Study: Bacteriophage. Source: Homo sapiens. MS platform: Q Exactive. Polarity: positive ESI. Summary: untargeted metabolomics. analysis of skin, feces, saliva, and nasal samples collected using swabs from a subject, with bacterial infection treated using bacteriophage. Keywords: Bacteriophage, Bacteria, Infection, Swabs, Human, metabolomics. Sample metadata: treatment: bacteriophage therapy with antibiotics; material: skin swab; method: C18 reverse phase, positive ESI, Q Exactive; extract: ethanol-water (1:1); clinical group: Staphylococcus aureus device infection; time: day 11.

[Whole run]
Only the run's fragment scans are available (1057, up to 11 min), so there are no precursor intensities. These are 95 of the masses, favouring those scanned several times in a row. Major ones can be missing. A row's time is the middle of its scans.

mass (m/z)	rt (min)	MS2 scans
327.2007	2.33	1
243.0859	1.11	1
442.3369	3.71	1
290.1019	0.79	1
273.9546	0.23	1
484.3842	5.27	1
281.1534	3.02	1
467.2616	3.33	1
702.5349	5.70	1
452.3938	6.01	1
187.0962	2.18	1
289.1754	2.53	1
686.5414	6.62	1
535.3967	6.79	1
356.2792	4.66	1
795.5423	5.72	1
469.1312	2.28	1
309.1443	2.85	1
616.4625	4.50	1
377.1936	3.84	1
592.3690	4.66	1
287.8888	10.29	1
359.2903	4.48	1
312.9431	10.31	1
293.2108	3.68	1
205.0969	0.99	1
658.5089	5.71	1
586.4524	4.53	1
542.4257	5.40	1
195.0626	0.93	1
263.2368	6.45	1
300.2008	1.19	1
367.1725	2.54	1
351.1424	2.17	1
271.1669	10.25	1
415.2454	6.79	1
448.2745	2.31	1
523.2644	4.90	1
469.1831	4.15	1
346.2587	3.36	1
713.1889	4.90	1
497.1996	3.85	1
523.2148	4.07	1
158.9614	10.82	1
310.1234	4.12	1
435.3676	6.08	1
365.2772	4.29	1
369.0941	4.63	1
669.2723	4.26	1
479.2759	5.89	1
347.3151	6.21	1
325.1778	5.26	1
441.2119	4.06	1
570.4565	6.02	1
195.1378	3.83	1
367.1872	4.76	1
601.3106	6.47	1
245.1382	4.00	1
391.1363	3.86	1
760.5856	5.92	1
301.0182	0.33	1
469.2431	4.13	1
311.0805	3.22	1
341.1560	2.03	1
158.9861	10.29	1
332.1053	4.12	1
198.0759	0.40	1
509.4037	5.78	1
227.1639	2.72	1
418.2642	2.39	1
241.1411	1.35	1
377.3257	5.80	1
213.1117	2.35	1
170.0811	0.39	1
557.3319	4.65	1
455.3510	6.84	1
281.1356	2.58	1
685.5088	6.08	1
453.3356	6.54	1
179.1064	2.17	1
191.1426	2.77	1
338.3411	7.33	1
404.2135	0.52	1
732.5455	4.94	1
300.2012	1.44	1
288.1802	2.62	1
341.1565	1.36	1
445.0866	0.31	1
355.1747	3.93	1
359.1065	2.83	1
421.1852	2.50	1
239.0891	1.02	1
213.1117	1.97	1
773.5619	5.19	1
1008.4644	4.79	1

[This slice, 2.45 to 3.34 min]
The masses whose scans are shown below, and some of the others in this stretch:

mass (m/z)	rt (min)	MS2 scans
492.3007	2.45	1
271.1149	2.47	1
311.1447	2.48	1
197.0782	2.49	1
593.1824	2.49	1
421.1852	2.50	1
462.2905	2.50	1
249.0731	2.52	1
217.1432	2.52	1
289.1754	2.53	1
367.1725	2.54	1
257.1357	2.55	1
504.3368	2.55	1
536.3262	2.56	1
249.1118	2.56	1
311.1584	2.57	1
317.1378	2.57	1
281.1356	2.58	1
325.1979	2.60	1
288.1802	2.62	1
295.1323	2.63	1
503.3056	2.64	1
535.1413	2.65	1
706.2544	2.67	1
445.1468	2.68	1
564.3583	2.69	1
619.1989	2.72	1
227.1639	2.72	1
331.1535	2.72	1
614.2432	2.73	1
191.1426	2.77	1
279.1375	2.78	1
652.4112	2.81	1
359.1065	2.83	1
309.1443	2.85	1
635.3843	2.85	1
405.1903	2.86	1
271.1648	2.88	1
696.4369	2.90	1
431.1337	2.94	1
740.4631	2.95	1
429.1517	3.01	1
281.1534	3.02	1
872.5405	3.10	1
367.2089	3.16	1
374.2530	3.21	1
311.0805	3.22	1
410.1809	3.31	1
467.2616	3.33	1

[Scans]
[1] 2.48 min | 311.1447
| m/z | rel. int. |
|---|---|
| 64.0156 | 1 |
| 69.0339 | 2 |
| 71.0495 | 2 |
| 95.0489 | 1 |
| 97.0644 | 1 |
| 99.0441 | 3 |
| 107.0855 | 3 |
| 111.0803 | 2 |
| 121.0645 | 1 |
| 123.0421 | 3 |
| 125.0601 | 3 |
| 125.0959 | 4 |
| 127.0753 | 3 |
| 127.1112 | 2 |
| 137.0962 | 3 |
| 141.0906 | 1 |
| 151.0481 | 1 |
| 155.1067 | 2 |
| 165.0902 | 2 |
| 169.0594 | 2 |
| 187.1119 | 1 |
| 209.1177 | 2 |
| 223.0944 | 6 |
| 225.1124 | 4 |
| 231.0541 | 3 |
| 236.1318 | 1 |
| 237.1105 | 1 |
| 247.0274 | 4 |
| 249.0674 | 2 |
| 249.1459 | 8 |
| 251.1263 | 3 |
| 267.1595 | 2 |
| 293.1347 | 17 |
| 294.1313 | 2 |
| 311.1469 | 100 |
Likely formula C14H24O6 ([M+Na]+, ion C14H24NaO6+). (p = 0.75).
Peak assignments: m/z 311.1469 precursor; m/z 251.1263 C12H20NaO4+; m/z 249.1459 C13H22NaO3+; m/z 237.1105 C11H18NaO4+; m/z 225.1124 C12H17O4+; m/z 223.0944 C10H16NaO4+; m/z 209.1177 C12H17O3+; m/z 187.1119 C13H15O+; m/z 165.0902 C10H13O2+; m/z 155.1067 C9H15O2+; m/z 141.0906 C8H13O2+; m/z 137.0962 C9H13O+; m/z 127.1112 C8H15O+; m/z 127.0753 C7H11O2+; m/z 125.0959 C8H13O+; m/z 125.0601 C7H9O2+; m/z 123.0421 C5H8NaO2+; m/z 121.0645 C8H9O+; m/z 111.0803 C7H11O+; m/z 107.0855 C8H11+; m/z 99.0441 C5H7O2+; m/z 97.0644 C6H9O+; m/z 95.0489 C6H7O+; m/z 71.0495 C4H7O+; m/z 69.0339 C4H5O+

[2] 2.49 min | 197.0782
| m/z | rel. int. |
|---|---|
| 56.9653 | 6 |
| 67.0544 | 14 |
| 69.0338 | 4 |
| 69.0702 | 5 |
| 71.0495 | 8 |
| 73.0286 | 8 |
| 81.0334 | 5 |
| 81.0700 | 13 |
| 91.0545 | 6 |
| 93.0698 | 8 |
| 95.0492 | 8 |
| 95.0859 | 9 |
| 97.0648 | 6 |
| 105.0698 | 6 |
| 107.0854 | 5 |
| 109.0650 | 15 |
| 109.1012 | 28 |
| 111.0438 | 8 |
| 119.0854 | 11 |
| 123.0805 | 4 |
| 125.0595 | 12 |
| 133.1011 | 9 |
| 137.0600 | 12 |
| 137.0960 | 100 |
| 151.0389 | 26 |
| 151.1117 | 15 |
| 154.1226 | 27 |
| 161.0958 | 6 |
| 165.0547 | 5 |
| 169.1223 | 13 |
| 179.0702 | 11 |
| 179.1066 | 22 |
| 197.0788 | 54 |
Ion formula probably C8H14NaO4+. Some main peaks are unassigned, so the spectrum may be mixed.

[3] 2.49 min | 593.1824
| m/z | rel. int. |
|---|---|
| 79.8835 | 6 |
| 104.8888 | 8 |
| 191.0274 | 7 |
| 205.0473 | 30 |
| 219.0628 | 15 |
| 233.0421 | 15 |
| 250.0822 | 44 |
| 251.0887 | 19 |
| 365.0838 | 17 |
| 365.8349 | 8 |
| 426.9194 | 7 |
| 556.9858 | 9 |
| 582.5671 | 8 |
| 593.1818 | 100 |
Likely formula C26H34O14 ([M+Na]+, ion C26H34NaO14+).

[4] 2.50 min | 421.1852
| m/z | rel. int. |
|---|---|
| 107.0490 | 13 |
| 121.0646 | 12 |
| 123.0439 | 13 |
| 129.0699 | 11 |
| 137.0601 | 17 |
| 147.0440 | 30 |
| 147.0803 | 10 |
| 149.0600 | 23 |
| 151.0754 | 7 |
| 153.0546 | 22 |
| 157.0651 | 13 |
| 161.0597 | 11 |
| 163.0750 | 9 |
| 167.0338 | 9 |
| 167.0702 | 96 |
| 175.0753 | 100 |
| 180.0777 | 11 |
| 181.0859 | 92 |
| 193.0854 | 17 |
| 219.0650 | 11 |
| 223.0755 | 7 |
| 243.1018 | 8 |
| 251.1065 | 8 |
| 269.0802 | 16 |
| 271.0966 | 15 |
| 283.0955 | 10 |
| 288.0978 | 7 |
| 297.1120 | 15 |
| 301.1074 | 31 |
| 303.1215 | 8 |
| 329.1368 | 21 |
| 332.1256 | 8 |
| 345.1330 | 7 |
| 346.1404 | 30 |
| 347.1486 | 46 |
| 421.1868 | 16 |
Likely formula C22H28O8 ([M+H]+, ion C22H29O8+). (p = 0.84).
Peak assignments: m/z 421.1868 precursor; m/z 347.1486 C19H23O6+; m/z 346.1404 C19H22O6+•; m/z 345.1330 C19H21O6+; m/z 301.1074 C17H17O5+; m/z 271.0966 C16H15O4+; m/z 243.1018 C15H15O3+; m/z 223.0755 C15H11O2+; m/z 219.0650 C12H11O4+; m/z 193.0854 C11H13O3+; m/z 181.0859 C10H13O3+; m/z 180.0777 C10H12O3+•; m/z 175.0753 C11H11O2+; m/z 167.0702 C9H11O3+; m/z 167.0338 C8H7O4+; m/z 163.0750 C10H11O2+; m/z 161.0597 C10H9O2+; m/z 157.0651 C11H9O+; m/z 153.0546 C8H9O3+; m/z 151.0754 C9H11O2+; m/z 149.0600 C9H9O2+; m/z 147.0803 C10H11O+; m/z 147.0440 C9H7O2+; m/z 137.0601 C8H9O2+; m/z 129.0699 C10H9+; m/z 123.0439 C7H7O2+; m/z 121.0646 C8H9O+; m/z 107.0490 C7H7O+

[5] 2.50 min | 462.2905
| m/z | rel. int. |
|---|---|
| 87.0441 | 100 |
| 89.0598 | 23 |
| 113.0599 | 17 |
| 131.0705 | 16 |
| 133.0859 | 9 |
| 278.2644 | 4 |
Likely formula C19H40O11 ([M+NH4]+, ion C19H44NO11+). (p = 0.73).
Ranked candidates for C19H40O11 [M+NH4]+: OCCOCCOCCOCCOCCOCCOCCOCCOCCOCO (0.34); COC(O)COCCOCCOCCOCCOCCOCCOCCOCCO (0.10); something else (0.56)
Peak assignments: m/z 133.0859 C6H13O3+; m/z 131.0705 C6H11O3+; m/z 113.0599 C6H9O2+; m/z 89.0598 C4H9O2+; m/z 87.0441 C4H7O2+

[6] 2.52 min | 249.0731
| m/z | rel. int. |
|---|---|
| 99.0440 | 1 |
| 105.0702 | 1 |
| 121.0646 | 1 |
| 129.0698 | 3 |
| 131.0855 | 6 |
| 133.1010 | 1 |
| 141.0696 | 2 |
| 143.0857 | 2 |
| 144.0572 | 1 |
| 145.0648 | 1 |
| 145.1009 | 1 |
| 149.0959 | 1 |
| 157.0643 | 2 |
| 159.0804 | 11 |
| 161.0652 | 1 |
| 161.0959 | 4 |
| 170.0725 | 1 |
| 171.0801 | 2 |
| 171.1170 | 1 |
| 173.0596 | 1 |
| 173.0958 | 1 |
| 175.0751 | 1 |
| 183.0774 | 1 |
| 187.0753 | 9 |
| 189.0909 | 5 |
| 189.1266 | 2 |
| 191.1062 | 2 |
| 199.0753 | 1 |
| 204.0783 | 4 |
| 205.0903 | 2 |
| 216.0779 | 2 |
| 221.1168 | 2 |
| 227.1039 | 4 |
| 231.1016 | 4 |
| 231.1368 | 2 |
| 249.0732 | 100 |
Ion formula probably C11H14NaO5+. This ion alone may not settle the call.

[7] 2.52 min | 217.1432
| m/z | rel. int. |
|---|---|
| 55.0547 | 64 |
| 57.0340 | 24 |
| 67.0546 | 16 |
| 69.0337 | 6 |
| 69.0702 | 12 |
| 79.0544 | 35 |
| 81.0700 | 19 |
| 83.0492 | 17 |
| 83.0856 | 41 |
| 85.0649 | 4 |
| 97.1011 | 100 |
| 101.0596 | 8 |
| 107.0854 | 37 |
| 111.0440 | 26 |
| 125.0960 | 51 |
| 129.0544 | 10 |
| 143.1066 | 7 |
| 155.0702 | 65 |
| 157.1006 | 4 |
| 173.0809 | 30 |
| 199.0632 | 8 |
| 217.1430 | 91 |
Tentatively the lipid MG 8:0;O (C11H22O5, [M+H-H2O]+). (p = 0.78).
Peak assignments: m/z 217.1430 precursor; m/z 173.0809 C8H13O4+; m/z 155.0702 C8H11O3+; m/z 143.1066 C8H15O2+; m/z 129.0544 C6H9O3+; m/z 125.0960 C8H13O+; m/z 111.0440 C6H7O2+; m/z 107.0854 C8H11+; m/z 101.0596 C5H9O2+; m/z 97.1011 C7H13+; m/z 85.0649 C5H9O+; m/z 83.0856 C6H11+; m/z 83.0492 C5H7O+; m/z 81.0700 C6H9+; m/z 79.0544 C6H7+; m/z 69.0702 C5H9+; m/z 69.0337 C4H5O+; m/z 67.0546 C5H7+; m/z 57.0340 C3H5O+; m/z 55.0547 C4H7+

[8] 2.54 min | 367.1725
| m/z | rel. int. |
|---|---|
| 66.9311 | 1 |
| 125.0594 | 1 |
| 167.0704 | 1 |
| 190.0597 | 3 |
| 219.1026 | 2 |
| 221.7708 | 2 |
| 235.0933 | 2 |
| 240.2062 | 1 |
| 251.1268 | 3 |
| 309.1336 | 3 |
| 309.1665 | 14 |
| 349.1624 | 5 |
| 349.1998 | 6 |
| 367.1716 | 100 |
Likely formula C17H28O7 ([M+Na]+, ion C17H28NaO7+). (p = 0.79).
Ranked candidates for C17H28O7 [M+Na]+: Monic acid A, CC(=CC(=O)O)CC1OCC(CC2OC2C(C)C(C)O)C(O)C1O (0.06); CC(=CC(=O)O)C(O)C1OCC(CC=CC(C)C(C)O)C(O)C1O (0.05); something else (0.89)
Peak assignments: m/z 367.1716 precursor; m/z 349.1624 C17H26NaO6+; m/z 309.1665 C15H26NaO5+; m/z 251.1268 C14H19O4+; m/z 235.0933 C11H16NaO4+; m/z 190.0597 C9H11NaO3+•; m/z 167.0704 C9H11O3+; m/z 125.0594 C7H9O2+

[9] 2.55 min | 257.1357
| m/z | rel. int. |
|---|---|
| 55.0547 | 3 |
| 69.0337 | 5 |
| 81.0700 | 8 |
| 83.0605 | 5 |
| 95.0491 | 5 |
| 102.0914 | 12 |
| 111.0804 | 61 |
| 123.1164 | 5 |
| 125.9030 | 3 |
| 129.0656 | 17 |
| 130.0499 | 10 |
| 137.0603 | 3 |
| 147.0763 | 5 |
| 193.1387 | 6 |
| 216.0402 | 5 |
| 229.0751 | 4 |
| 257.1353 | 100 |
Small ions: 102.0914 C5H12NO+, 83.0605 C4H7N2+, 81.0700 C6H9+, 55.0547 C4H7+. Candidate ion formulas, none certain: C9H17N6O3+ 0.25. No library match.

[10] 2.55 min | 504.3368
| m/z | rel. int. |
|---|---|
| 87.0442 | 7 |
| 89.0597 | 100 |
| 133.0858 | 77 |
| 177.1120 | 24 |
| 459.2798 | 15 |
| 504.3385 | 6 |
Tentatively CCOCCOCCOCCOCCOCCOCCOCCOCCOCCOCCO (C22H46O11, [M+NH4]+). (p = 0.64). Class: Organooxygen compounds.
Ranked candidates for C22H46O11 [M+NH4]+: CCOCCOCCOCCOCCOCCOCCOCCOCCOCCOCCO (0.64); OCCOCCOCCOCCOCCCCOCCOCCOCCOCCOCCO (0.03); something else (0.33)
Peak assignments: m/z 504.3385 precursor; m/z 459.2798 C20H43O11+; m/z 177.1120 C8H17O4+; m/z 133.0858 C6H13O3+; m/z 89.0597 C4H9O2+; m/z 87.0442 C4H7O2+

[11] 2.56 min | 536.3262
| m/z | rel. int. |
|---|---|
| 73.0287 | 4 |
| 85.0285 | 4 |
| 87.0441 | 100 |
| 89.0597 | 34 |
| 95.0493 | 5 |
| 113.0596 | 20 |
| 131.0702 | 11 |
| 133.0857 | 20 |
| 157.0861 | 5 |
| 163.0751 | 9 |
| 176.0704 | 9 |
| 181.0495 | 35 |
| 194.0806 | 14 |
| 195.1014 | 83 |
Likely formula C22H46O13 ([M+NH4]+, ion C22H50NO13+). This scan alone may not settle the call. (p = 0.78).
Peak assignments: m/z 195.1014 C11H15O3+; m/z 194.0806 C10H12NO3+; m/z 181.0495 C9H9O4+; m/z 176.0704 C10H10NO2+; m/z 163.0751 C10H11O2+; m/z 157.0861 C8H13O3+; m/z 133.0857 C6H13O3+; m/z 131.0702 C6H11O3+; m/z 113.0596 C6H9O2+; m/z 95.0493 C6H7O+; m/z 89.0597 C4H9O2+; m/z 87.0441 C4H7O2+; m/z 85.0285 C4H5O2+; m/z 73.0287 C3H5O2+

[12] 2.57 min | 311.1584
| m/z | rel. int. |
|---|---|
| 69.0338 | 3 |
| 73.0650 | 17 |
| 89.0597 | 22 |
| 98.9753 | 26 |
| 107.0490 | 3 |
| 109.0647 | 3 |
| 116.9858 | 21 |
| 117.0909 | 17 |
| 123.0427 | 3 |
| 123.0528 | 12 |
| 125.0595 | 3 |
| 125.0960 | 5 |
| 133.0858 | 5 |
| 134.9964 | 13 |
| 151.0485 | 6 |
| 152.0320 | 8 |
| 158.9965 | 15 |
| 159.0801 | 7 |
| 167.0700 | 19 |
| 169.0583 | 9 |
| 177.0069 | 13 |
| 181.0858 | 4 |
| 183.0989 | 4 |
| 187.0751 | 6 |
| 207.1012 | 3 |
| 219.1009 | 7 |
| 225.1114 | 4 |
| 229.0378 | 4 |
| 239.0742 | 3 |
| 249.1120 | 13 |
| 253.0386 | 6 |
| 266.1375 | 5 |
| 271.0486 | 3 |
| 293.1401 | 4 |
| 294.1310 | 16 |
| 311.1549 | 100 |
Losses from the precursor: NH3 to 294.1310, CH3NO to 266.1375. Small ions: 133.0858 C6H13O3+, 125.0960 C8H13O+, 125.0595 C7H9O2+, 117.0909 C6H13O2+, 109.0647 C7H9O+, 107.0490 C7H7O+, 89.0597 C4H9O2+, 73.0650 C4H9O+, 69.0338 C4H5O+. Possible markers: 133.0858 (polyethylene glycol unit), 89.0597 (polyethylene glycol unit). No confident formula. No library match.

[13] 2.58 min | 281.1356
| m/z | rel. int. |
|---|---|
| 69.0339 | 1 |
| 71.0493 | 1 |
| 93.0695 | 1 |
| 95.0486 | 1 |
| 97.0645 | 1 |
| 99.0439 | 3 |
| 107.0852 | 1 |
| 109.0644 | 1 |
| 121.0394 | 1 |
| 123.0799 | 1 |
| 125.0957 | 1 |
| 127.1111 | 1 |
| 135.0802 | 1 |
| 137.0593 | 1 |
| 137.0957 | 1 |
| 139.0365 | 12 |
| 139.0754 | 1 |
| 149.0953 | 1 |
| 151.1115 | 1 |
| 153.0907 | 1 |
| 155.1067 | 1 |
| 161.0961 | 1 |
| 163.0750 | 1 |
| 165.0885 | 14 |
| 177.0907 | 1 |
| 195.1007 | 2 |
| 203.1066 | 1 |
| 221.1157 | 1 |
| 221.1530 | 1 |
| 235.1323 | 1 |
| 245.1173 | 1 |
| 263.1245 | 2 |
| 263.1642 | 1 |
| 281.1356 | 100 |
Likely formula C13H22O5 ([M+Na]+, ion C13H22NaO5+). (p = 0.79).
Peak assignments: m/z 281.1356 precursor; m/z 263.1245 C13H20NaO4+; m/z 221.1157 C11H18NaO3+; m/z 203.1066 C13H15O2+; m/z 195.1007 C11H15O3+; m/z 177.0907 C11H13O2+; m/z 165.0885 C8H14NaO2+; m/z 163.0750 C10H11O2+; m/z 161.0961 C11H13O+; m/z 155.1067 C9H15O2+; m/z 153.0907 C9H13O2+; m/z 151.1115 C10H15O+; m/z 149.0953 C10H13O+; m/z 139.0754 C8H11O2+; m/z 139.0365 C5H8NaO3+; m/z 137.0957 C9H13O+; m/z 137.0593 C8H9O2+; m/z 135.0802 C9H11O+; m/z 127.1111 C8H15O+; m/z 125.0957 C8H13O+; m/z 123.0799 C8H11O+; m/z 109.0644 C7H9O+; m/z 107.0852 C8H11+; m/z 99.0439 C5H7O2+; m/z 97.0645 C6H9O+; m/z 95.0486 C6H7O+; m/z 93.0695 C7H9+; m/z 71.0493 C4H7O+; m/z 69.0339 C4H5O+

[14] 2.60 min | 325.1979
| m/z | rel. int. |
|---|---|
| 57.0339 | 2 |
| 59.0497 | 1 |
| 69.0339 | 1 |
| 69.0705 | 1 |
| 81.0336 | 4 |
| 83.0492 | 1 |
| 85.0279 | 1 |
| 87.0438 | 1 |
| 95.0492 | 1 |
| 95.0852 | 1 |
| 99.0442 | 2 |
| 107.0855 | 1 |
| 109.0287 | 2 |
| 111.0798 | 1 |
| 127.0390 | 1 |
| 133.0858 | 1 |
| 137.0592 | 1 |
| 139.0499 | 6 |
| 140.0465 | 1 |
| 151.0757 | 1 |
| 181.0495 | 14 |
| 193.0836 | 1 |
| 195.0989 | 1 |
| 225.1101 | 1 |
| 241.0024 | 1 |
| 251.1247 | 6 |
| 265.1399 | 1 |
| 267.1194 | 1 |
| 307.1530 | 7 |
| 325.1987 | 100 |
Ion formula probably C16H30NaO5+. This scan alone may not settle the call.

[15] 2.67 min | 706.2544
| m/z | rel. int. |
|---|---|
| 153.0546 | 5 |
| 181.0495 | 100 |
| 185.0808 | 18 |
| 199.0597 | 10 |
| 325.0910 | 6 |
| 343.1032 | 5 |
Likely formula C30H40O18 ([M+NH4]+, ion C30H44NO18+). (p = 1.00). Class: Tannins.
Peak assignments: m/z 343.1032 C15H19O9+; m/z 325.0910 C15H17O8+; m/z 199.0597 C9H11O5+; m/z 185.0808 C9H13O4+; m/z 181.0495 C9H9O4+; m/z 153.0546 C8H9O3+

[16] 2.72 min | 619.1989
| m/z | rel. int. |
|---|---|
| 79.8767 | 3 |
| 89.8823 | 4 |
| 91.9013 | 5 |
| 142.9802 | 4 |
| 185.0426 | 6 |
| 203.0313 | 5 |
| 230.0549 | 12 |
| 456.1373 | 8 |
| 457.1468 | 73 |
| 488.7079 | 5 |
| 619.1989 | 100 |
Likely formula C28H36O14 ([M+Na]+, ion C28H36NaO14+). (p = 0.95).
Ranked candidates for C28H36O14 [M+Na]+: COc1cc(C(=O)C2COC(c3cc(OC)c(OC4OC(CO)C(O)C(O)C4O)c(OC)c3)C2CO)cc(OC)c1O (0.16); COc1cc(C=CCO)cc(OC)c1OC(CO)C(=O)c1cc(OC)c(OC2OC(CO)C(O)C(O)C2O)c(OC)c1 (in silico) (0.06); something else (0.78)
Peak assignments: m/z 619.1989 precursor; m/z 457.1468 C22H26NaO9+; m/z 456.1373 C22H25NaO9+•; m/z 230.0549 C11H11NaO4+•; m/z 203.0313 C9H8NaO4+; m/z 185.0426 C6H10NaO5+

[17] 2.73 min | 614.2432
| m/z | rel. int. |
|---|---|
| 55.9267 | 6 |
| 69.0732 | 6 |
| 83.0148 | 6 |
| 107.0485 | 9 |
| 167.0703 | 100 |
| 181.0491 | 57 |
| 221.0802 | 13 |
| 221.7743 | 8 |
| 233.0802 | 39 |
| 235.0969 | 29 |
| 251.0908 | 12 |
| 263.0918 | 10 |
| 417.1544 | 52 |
Comes out with scan 16, and the two masses fit one molecule, C28H36O14, as [M+Na]+ there and [M+NH4]+ here. Tentatively COc1cc(C(=O)C2COC(c3cc(OC)c(OC4OC(CO)C(O)C(O)C4O)c(OC)c3)C2CO)cc(OC)c1O or a related isomer (C28H36O14, [M+NH4]+). (p = 0.51). Class: Lignan glycosides.
Peak assignments: m/z 417.1544 C22H25O8+; m/z 263.0918 C14H15O5+; m/z 251.0908 C13H15O5+; m/z 235.0969 C13H15O4+; m/z 233.0802 C13H13O4+; m/z 221.0802 C12H13O4+; m/z 181.0491 C9H9O4+; m/z 167.0703 C9H11O3+; m/z 107.0485 C7H7O+

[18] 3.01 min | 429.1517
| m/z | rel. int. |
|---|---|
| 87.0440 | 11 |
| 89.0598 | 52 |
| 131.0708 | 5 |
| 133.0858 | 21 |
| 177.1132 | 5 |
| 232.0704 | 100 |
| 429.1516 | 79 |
Likely formula C21H26O8 ([M+Na]+, ion C21H26NaO8+). (p = 0.95).
Ranked candidates for C21H26O8 [M+Na]+: COc1cc(C(O)C(CO)Oc2c(OC)cc(C=CCO)cc2OC)ccc1O (0.45); COc1cc(C(O)C(C)Oc2c(OC)cc(C=CCO)cc2OC)cc(O)c1O (in silico) (0.03); something else (0.52)
Peak assignments: m/z 429.1516 precursor; m/z 232.0704 C11H13NaO4+•; m/z 133.0858 C6H13O3+; m/z 131.0708 C6H11O3+; m/z 89.0598 C4H9O2+; m/z 87.0440 C4H7O2+

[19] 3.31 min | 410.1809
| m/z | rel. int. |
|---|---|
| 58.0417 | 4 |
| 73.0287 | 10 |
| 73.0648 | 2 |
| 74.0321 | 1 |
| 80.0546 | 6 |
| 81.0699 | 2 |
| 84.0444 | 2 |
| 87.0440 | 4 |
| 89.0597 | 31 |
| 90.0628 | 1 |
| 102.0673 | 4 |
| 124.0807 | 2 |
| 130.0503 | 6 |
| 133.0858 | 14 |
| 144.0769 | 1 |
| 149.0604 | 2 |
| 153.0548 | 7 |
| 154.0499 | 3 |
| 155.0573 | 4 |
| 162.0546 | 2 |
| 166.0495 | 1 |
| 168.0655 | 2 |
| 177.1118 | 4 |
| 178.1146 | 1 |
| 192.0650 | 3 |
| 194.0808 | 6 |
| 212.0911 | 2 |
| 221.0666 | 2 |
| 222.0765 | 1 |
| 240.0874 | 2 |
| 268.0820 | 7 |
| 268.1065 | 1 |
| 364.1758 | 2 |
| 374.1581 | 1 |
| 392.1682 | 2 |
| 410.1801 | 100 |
Formula only (level 4): C20H27NO8, [M+H]+.
Peak assignments: m/z 410.1801 precursor; m/z 364.1758 C19H26NO6+; m/z 268.0820 C12H14NO6+; m/z 240.0874 C11H14NO5+; m/z 222.0765 C11H12NO4+; m/z 212.0911 C10H14NO4+; m/z 194.0808 C10H12NO3+; m/z 192.0650 C10H10NO3+; m/z 177.1118 C8H17O4+; m/z 168.0655 C8H10NO3+; m/z 166.0495 C8H8NO3+; m/z 162.0546 C9H8NO2+; m/z 155.0573 C7H9NO3+•; m/z 154.0499 C7H8NO3+; m/z 153.0548 C8H9O3+; m/z 149.0604 C9H9O2+; m/z 133.0858 C6H13O3+; m/z 130.0503 C5H8NO3+; m/z 89.0597 C4H9O2+; m/z 87.0440 C4H7O2+; m/z 84.0444 C4H6NO+; m/z 81.0699 C6H9+; m/z 73.0648 C4H9O+; m/z 73.0287 C3H5O2+

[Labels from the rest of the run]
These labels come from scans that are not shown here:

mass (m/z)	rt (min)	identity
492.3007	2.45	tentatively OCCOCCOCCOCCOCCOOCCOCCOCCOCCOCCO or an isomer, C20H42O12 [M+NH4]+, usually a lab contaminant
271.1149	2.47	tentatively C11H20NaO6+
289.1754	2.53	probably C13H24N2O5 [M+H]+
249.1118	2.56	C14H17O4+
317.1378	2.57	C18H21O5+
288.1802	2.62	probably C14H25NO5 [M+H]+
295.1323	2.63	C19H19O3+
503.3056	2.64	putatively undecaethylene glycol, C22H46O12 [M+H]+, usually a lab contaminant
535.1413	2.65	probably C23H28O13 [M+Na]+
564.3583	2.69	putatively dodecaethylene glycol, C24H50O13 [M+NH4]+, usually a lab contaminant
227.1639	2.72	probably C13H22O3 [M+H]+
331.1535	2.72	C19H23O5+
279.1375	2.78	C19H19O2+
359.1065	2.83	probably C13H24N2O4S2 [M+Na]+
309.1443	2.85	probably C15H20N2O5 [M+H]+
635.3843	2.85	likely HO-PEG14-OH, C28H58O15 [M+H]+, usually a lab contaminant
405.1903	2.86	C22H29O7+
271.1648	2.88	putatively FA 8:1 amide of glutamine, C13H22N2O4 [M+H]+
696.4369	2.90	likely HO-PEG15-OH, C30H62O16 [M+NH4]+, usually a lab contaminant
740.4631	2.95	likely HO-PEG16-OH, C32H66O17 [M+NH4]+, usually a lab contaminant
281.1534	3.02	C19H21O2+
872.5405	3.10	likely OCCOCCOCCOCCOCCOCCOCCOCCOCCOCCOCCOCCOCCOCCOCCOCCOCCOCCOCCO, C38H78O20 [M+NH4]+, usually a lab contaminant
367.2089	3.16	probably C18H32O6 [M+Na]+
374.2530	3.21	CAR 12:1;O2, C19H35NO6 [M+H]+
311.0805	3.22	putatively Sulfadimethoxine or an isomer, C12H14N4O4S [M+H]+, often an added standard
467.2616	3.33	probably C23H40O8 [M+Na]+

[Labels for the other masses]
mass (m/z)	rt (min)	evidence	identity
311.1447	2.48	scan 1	probably C14H24O6 [M+Na]+
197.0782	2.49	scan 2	tentatively C8H14NaO4+ (the spectrum may be mixed)
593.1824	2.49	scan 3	probably C26H34O14 [M+Na]+
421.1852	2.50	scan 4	probably C22H28O8 [M+H]+
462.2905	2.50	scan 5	probably C19H40O11 [M+NH4]+
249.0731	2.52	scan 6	tentatively C11H14NaO5+
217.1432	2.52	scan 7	tentatively MG 8:0;O, C11H22O5 [M+H-H2O]+
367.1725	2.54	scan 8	probably C17H28O7 [M+Na]+
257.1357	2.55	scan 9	unknown
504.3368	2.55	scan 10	tentatively CCOCCOCCOCCOCCOCCOCCOCCOCCOCCOCCO, C22H46O11 [M+NH4]+, usually a lab contaminant
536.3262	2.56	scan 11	probably C22H46O13 [M+NH4]+, in a PEG-type series, so probably a contaminant
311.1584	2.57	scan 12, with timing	probably [M+Na]+ of the molecule that gives 289.1754 (C13H24N2O5)
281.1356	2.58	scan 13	probably C13H22O5 [M+Na]+
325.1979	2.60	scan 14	tentatively C16H30NaO5+
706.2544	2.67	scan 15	probably C30H40O18 [M+NH4]+
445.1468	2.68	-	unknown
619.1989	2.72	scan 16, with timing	probably [M+Na]+ of the molecule that gives 614.2432 (C28H36O14)
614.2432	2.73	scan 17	tentatively COc1cc(C(=O)C2COC(c3cc(OC)c(OC4OC(CO)C(O)C(O)C4O)c(OC)c3)C2CO)cc(OC)c1O or an isomer, C28H36O14 [M+NH4]+
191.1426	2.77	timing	probably [M+H-2H2O]+ of the molecule that gives 227.1639 (C13H22O3)
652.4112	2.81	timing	probably [M+NH4]+ of the molecule that gives 635.3843 (likely HO-PEG14-OH), usually a lab contaminant
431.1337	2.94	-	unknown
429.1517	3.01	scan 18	probably C21H26O8 [M+Na]+
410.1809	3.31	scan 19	probably C20H27NO8 [M+H]+

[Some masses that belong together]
- At 2.53 min, 2 masses probably come from one molecule, C13H24N2O5: 289.1754 [M+H]+ and 311.1584 [M+Na]+.
- At 2.72 min, 2 masses probably come from one molecule, C13H22O3: 227.1639 [M+H]+ and 191.1426 [M+H-2H2O]+.
- At 2.73 min, 2 masses probably come from one molecule, tentatively COc1cc(C(=O)C2COC(c3cc(OC)c(OC4OC(CO)C(O)C(O)C4O)c(OC)c3)C2CO)cc(OC)c1O or an isomer (C28H36O14): 614.2432 [M+NH4]+ and 619.1989 [M+Na]+.
- At 2.85 min, 2 masses probably come from one molecule, likely HO-PEG14-OH (C28H58O15), usually a lab contaminant: 635.3843 [M+H]+ and 652.4112 [M+NH4]+.